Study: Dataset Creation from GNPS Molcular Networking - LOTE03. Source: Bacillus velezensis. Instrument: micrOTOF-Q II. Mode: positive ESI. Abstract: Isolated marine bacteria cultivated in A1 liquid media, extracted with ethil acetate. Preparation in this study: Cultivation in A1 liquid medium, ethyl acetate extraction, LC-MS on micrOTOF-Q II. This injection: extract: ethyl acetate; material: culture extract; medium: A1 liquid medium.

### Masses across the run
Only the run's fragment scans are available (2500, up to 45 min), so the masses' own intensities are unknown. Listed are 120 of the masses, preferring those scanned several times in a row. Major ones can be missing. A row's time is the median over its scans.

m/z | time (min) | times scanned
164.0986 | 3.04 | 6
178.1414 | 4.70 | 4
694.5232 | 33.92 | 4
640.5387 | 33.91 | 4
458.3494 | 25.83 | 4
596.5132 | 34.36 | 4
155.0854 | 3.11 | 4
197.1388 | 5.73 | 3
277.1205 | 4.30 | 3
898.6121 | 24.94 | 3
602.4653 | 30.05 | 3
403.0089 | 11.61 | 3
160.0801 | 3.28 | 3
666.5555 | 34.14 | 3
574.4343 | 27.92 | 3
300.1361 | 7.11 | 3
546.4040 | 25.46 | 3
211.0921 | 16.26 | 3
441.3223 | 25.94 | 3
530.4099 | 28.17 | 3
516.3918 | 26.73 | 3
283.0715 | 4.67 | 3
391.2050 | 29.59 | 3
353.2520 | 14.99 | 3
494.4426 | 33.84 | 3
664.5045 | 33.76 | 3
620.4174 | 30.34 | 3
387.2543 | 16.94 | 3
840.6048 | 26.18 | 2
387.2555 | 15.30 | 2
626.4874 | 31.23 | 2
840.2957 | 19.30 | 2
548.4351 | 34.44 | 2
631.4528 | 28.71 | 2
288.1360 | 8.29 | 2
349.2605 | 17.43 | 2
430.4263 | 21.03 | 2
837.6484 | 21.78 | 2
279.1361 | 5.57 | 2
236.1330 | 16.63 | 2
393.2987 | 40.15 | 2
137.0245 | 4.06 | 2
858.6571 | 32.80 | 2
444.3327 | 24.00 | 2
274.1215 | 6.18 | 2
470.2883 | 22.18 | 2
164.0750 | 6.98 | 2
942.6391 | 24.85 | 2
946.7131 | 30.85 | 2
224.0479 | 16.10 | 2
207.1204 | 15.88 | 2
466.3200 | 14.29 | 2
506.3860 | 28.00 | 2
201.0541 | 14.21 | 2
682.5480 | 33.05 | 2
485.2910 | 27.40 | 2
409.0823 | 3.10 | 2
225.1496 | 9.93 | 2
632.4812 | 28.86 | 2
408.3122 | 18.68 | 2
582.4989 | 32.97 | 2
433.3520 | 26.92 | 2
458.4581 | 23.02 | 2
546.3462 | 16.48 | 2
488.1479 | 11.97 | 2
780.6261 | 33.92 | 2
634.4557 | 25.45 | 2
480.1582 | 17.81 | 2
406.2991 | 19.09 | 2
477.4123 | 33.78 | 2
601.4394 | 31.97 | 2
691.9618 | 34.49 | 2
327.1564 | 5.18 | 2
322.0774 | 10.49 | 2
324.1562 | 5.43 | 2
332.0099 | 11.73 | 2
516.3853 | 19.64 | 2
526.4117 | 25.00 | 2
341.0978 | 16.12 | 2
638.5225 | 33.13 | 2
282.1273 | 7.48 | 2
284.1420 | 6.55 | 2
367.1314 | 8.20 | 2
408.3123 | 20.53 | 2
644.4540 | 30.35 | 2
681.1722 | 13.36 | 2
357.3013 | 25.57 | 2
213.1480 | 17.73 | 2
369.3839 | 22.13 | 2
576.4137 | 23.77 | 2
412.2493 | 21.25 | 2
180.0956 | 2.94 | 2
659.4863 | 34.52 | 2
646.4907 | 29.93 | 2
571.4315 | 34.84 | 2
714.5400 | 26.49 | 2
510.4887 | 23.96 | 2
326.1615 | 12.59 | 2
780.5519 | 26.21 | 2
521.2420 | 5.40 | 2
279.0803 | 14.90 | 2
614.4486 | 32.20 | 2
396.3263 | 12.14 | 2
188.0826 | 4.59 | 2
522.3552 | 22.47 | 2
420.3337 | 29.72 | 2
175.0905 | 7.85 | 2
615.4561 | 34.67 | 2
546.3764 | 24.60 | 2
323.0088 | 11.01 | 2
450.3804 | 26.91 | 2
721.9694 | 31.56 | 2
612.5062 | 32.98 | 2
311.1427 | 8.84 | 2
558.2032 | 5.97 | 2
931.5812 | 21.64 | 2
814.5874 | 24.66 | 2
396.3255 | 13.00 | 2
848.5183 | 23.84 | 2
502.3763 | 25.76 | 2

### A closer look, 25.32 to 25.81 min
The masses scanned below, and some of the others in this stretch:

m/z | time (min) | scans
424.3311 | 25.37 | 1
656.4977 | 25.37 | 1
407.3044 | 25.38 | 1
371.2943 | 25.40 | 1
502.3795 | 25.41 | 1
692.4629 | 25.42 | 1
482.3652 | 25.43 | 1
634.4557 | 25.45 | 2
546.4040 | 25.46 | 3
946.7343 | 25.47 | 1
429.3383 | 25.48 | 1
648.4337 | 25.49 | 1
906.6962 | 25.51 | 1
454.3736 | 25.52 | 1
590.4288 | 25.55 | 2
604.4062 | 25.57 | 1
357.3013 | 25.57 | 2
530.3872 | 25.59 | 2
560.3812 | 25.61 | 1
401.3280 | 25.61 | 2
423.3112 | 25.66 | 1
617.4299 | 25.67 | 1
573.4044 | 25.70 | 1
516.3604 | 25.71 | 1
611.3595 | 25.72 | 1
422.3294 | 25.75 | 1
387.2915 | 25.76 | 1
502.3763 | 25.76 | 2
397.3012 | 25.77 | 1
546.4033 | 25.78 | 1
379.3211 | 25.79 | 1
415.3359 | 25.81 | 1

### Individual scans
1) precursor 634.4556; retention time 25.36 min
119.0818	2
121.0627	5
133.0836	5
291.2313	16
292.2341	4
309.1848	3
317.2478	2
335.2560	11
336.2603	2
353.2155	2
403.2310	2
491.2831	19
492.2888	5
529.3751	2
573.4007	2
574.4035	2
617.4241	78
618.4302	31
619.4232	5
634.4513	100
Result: [M+NH4]+ of C33H60O10; probably Nonoxynol-9, CCCCCCCCCc1ccc(OCCOCCOCCOCCOCCOCCOCCOCCOCCO)cc1 or a near isomer.
Candidates for C33H60O10 [M+NH4]+, with the chance of each:
Nonoxynol-9, CCCCCCCCCc1ccc(OCCOCCOCCOCCOCCOCCOCCOCCOCCO)cc1 (0.47)
CCC(C)CCC(CC)c1ccc(OCCOCCOCCOCCOCCOCCOCCOCCOCCO)cc1 (0.08)
CCC(C)CC(C)(CC)c1ccc(OCCOCCOCCOCCOCCOCCOCCOCCOCCO)cc1 (0.07)
CCCCCCC(C)(C)c1ccc(OCCOCCOCCOCCOCCOCCOCCOCCOCCO)cc1 (0.03)
something else (0.35)
Peak formulas, by exact mass:
291.2313: C19H31O2+
335.2560: C21H35O3+
491.2831: C24H43O10+ (loss of C9H21N)
617.4241: C33H61O10+ (loss of NH3)
634.4513: precursor

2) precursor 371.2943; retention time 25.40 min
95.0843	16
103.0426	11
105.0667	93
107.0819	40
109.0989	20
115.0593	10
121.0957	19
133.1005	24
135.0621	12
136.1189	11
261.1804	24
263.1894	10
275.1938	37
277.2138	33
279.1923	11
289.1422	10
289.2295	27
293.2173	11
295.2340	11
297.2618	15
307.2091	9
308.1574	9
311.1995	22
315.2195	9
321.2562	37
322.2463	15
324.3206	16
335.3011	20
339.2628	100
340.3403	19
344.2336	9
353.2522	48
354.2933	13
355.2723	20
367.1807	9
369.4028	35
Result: No annotation.

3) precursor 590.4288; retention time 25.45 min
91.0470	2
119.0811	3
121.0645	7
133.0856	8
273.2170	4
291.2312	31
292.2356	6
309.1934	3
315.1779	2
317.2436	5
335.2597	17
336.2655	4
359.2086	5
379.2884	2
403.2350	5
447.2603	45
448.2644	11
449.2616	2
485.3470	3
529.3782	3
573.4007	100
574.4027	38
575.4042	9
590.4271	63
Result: Ion formula probably C31H60NO9+.
Candidates for C31H56O9 [M+NH4]+, with the chance of each:
CCCCCCCCCc1ccc(OCCOCCOCCOCCOCCOCCOCCOCCO)cc1 (0.13)
CCCCCCC(C)(C)c1ccc(OCCOCCOCCOCCOCCOCCOCCOCCO)cc1 (0.07)
something else (0.80)
Peak formulas, by exact mass:
121.0645: C8H9O+
291.2312: C19H31O2+
359.2086: C18H31O7+
403.2350: C20H35O8+ (loss of C11H25NO)
447.2603: C22H39O9+ (loss of C9H21N)
573.4007: C31H57O9+ (loss of NH3)
590.4271: precursor

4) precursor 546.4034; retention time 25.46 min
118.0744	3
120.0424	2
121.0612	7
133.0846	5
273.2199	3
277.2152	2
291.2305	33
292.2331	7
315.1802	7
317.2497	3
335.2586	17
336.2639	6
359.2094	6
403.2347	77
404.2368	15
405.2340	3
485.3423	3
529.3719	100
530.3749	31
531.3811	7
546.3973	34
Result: Likely formula C29H52O8 ([M+NH4]+, ion C29H56NO8+). Class: Benzene and substituted derivatives.
Candidates for C29H52O8 [M+NH4]+, with the chance of each:
CCCCCCC(C)(C)c1ccc(OCCOCCOCCOCCOCCOCCOCCO)cc1 (0.08)
CCCCCCCCCc1ccc(OCCOCCOCCOCCOCCOCCOCCO)cc1 (0.05)
something else (0.87)
Peak formulas, by exact mass:
291.2305: C19H31O2+
315.1802: C16H27O6+
359.2094: C18H31O7+ (loss of C11H25NO)
403.2347: C20H35O8+ (loss of C9H21N)
529.3719: C29H53O8+ (loss of NH3)
546.3973: precursor

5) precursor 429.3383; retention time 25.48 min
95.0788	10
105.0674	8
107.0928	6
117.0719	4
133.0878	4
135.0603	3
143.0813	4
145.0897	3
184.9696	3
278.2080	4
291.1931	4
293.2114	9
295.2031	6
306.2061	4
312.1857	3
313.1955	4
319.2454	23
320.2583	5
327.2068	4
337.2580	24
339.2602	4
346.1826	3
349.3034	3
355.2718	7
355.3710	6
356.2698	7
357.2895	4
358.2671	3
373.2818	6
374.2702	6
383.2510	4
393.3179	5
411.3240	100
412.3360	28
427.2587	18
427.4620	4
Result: Ion formula C28H45O3+; adduct and structure open.
Peak formulas, by exact mass:
293.2114: C18H29O3+ (loss of C10H16)
393.3179: C28H41O+ (loss of 2 H2O)
411.3240: C28H43O2+ (loss of H2O)
412.3360: C28H44O2+•

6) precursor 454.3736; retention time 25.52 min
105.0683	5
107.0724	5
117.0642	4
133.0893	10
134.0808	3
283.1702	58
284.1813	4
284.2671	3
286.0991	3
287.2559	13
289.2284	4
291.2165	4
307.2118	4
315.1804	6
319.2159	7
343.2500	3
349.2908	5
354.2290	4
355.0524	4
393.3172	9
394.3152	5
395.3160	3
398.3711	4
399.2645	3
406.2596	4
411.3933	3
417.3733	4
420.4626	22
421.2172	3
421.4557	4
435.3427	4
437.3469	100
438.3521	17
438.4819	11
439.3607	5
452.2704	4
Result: Ion formula probably C23H52NO7+. This scan alone may not settle the call.

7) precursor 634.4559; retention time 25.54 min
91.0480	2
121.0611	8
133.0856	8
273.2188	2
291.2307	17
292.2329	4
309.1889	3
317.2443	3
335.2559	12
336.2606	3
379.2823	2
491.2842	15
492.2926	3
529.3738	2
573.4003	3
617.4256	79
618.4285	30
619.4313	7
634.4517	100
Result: [M+NH4]+ of C33H60O10; probably Nonoxynol-9, CCCCCCCCCc1ccc(OCCOCCOCCOCCOCCOCCOCCOCCOCCO)cc1 or a near isomer.
Candidates for C33H60O10 [M+NH4]+, with the chance of each:
Nonoxynol-9, CCCCCCCCCc1ccc(OCCOCCOCCOCCOCCOCCOCCOCCOCCO)cc1 (0.47)
CCC(C)CCC(CC)c1ccc(OCCOCCOCCOCCOCCOCCOCCOCCOCCO)cc1 (0.08)
CCC(C)CC(C)(CC)c1ccc(OCCOCCOCCOCCOCCOCCOCCOCCOCCO)cc1 (0.07)
CCCCCCC(C)(C)c1ccc(OCCOCCOCCOCCOCCOCCOCCOCCOCCO)cc1 (0.03)
something else (0.35)
Peak formulas, by exact mass:
133.0856: C6H13O3+
291.2307: C19H31O2+
335.2559: C21H35O3+
491.2842: C24H43O10+ (loss of C9H21N)
617.4256: C33H61O10+ (loss of NH3)
634.4517: precursor

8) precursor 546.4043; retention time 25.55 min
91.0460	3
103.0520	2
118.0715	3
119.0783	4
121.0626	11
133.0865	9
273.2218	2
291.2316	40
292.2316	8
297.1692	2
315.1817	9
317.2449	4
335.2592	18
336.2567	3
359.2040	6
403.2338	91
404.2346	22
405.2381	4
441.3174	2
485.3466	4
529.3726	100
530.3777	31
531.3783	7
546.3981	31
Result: Likely formula C29H52O8 ([M+NH4]+, ion C29H56NO8+). Class: Benzene and substituted derivatives.
Candidates for C29H52O8 [M+NH4]+, with the chance of each:
CCCCCCC(C)(C)c1ccc(OCCOCCOCCOCCOCCOCCOCCO)cc1 (0.08)
CCCCCCCCCc1ccc(OCCOCCOCCOCCOCCOCCOCCO)cc1 (0.05)
something else (0.87)
Peak formulas, by exact mass:
291.2316: C19H31O2+
315.1817: C16H27O6+
403.2338: C20H35O8+ (loss of C9H21N)
485.3466: C27H49O7+ (loss of C2H7NO)
529.3726: C29H53O8+ (loss of NH3)
546.3981: precursor

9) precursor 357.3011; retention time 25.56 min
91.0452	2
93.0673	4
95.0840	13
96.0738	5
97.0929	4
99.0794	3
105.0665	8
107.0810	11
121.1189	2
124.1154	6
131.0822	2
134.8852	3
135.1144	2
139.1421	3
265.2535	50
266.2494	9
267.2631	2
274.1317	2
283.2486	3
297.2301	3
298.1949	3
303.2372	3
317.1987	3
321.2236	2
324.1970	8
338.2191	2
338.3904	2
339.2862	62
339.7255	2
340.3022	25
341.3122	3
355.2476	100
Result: Likely formula C21H40O4 ([M+H]+, ion C21H41O4+). Much of the strong signal is not assigned to this ion.

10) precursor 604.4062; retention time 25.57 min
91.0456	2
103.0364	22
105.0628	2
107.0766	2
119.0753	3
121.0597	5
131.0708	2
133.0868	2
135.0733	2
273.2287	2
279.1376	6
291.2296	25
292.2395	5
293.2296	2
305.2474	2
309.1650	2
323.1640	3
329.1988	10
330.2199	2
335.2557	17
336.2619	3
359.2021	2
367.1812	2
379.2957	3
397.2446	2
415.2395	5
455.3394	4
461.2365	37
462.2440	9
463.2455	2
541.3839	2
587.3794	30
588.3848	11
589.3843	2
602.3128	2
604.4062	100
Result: Precursor loses NH3 to 587.3794. Low-mass fragments fit 133.0868 C6H13O3+.

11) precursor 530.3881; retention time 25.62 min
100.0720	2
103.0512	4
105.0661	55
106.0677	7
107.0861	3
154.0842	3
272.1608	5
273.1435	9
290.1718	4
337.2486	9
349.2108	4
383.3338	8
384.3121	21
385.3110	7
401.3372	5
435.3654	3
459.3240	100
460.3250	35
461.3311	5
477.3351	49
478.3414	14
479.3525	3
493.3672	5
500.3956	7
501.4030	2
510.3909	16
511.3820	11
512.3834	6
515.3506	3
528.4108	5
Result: Ion formula C32H52NO5+; adduct and structure open. Class: Steroids and steroid derivatives.
Peak formulas, by exact mass:
383.3338: C27H43O+ (loss of C5H9NO4)
384.3121: C22H42NO4+ (loss of C10H10O)
385.3110: C26H41O2+ (loss of C6H11NO3)
459.3240: C32H43O2+
477.3351: C32H45O3+ (loss of 2 H2O + NH3)

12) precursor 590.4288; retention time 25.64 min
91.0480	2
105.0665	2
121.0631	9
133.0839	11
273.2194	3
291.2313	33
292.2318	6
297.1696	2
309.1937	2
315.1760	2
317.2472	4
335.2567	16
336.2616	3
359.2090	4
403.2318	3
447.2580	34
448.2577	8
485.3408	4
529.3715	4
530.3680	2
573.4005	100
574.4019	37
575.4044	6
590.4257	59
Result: Ion formula probably C31H60NO9+.
Candidates for C31H56O9 [M+NH4]+, with the chance of each:
CCCCCCCCCc1ccc(OCCOCCOCCOCCOCCOCCOCCOCCO)cc1 (0.13)
CCCCCCC(C)(C)c1ccc(OCCOCCOCCOCCOCCOCCOCCOCCO)cc1 (0.07)
something else (0.80)
Peak formulas, by exact mass:
291.2313: C19H31O2+
317.2472: C21H33O2+
447.2580: C22H39O9+ (loss of C9H21N)
448.2577: C21H38NO9+ (loss of C10H22)
573.4005: C31H57O9+ (loss of NH3)
590.4257: precursor

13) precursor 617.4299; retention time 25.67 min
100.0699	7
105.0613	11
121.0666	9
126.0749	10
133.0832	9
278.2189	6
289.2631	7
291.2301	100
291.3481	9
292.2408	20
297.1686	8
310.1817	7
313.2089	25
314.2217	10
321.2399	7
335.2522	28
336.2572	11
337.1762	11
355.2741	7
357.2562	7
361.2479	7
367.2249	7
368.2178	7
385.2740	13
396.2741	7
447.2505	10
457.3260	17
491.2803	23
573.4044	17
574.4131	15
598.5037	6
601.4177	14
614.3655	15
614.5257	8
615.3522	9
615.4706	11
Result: Ion formula C33H61O10+; adduct and structure open. This scan alone may not settle the call.

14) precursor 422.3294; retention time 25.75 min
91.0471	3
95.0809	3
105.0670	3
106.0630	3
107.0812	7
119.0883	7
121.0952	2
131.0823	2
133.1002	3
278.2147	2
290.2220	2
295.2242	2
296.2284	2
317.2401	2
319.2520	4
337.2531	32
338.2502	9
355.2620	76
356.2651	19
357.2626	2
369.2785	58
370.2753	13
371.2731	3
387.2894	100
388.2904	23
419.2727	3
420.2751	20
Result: Likely formula C25H40O4 ([M+NH4]+, ion C25H44NO4+). Class: Steroids and steroid derivatives.
Candidates for C25H40O4 [M+NH4]+, with the chance of each:
COC(=O)CCC(C)C1CCC2C3CCC4CC(=O)CCC4(C)C3CC(O)C12C (0.24)
7b-Hydroxy-3-oxo-5b-cholan-24-oate, COC(=O)CCC(C)C1CCC2C3C(O)CC4CC(=O)CCC4(C)C3CCC12C (0.09)
COC(=O)CCC(C)C1CCC2C3CCC4CC(O)CCC4(C)C3C3OC3C12C (0.08)
COC(=O)CCC(C)C1CCC2C3CCC4CC(O)CCC4(C)C34OC4CC12C (0.06)
something else (0.53)
Peak formulas, by exact mass:
337.2531: C24H33O+
338.2502: C23H32NO+
355.2620: C24H35O2+
369.2785: C25H37O2+ (loss of 2 H2O + NH3)
370.2753: C24H36NO2+
387.2894: C25H39O3+ (loss of H2O + NH3)

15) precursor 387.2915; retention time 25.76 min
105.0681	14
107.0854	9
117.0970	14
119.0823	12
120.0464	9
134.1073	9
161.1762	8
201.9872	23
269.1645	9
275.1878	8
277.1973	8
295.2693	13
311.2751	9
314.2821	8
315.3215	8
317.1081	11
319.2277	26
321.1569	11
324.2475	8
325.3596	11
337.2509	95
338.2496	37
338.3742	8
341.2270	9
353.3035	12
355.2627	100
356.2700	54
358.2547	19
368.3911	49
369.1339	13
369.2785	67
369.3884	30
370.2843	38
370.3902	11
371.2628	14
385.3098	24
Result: Elutes with scan 14, and the two masses fit one molecule, C25H40O4, as [M+NH4]+ there and [M+H-H2O]+ here. The ion is then C25H39O3+.
Peak formulas, by exact mass:
107.0854: C8H11+
311.2751: C23H35+ (loss of C2H4O3)
319.2277: C20H31O3+ (loss of C5H8)
337.2509: C24H33O+
355.2627: C24H35O2+ (loss of CH4O)
356.2700: C24H36O2+•
369.2785: C25H37O2+ (loss of H2O)
370.2843: C25H38O2+•

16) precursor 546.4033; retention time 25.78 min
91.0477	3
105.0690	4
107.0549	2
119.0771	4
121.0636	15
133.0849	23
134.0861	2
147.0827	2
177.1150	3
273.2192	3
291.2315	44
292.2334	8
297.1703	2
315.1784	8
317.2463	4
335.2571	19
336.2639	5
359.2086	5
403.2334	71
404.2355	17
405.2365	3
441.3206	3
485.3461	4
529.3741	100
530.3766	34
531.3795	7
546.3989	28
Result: Likely formula C29H52O8 ([M+NH4]+, ion C29H56NO8+). Class: Benzene and substituted derivatives.
Candidates for C29H52O8 [M+NH4]+, with the chance of each:
CCCCCCC(C)(C)c1ccc(OCCOCCOCCOCCOCCOCCOCCO)cc1 (0.08)
CCCCCCCCCc1ccc(OCCOCCOCCOCCOCCOCCOCCO)cc1 (0.05)
something else (0.87)
Peak formulas, by exact mass:
291.2315: C19H31O2+
315.1784: C16H27O6+
359.2086: C18H31O7+ (loss of C11H25NO)
403.2334: C20H35O8+ (loss of C9H21N)
485.3461: C27H49O7+ (loss of C2H7NO)
529.3741: C29H53O8+ (loss of NH3)
546.3989: precursor

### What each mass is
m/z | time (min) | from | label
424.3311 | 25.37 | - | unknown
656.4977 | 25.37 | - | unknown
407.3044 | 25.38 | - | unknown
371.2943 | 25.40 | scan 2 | unknown
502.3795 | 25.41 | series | likely a PEG-type polymer or detergent, in a series 44.026 Da apart in neutral mass
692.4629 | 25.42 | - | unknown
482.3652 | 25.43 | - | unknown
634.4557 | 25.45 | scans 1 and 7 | likely Nonoxynol-9 or an isomer, C33H60O10 [M+NH4]+, usually a lab contaminant
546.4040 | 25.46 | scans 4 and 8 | probably C29H52O8 [M+NH4]+, in a PEG-type series, so probably a contaminant
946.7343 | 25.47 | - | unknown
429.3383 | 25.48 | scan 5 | C28H45O3+
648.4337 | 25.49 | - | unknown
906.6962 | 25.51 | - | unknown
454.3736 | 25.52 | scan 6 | tentatively C23H52NO7+
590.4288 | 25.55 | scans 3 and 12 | tentatively C31H60NO9+, in a PEG-type series, so probably a contaminant
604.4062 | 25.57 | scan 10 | unknown
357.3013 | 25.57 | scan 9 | probably C21H40O4 [M+H]+ (the spectrum may be mixed)
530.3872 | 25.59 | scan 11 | C32H52NO5+
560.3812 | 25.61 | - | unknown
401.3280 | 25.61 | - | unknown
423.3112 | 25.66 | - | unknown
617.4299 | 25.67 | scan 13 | probably C33H61O10+, in a PEG-type series, so probably a contaminant
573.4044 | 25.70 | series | likely a PEG-type polymer or detergent, in a series 44.026 Da apart in neutral mass
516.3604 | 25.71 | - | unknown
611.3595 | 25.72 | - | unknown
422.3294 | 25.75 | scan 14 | probably C25H40O4 [M+NH4]+
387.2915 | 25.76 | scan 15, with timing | probably [M+H-H2O]+ of the molecule that gives 422.3294 (C25H40O4)
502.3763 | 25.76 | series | likely a PEG-type polymer or detergent, in a series 44.026 Da apart in neutral mass
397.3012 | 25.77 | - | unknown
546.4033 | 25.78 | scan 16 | probably C29H52O8 [M+NH4]+, in a PEG-type series, so probably a contaminant
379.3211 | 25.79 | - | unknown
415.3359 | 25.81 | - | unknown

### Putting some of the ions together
- At 25.75 min, 2 masses probably come from one molecule, C25H40O4: 422.3294 [M+NH4]+ and 387.2915 [M+H-H2O]+.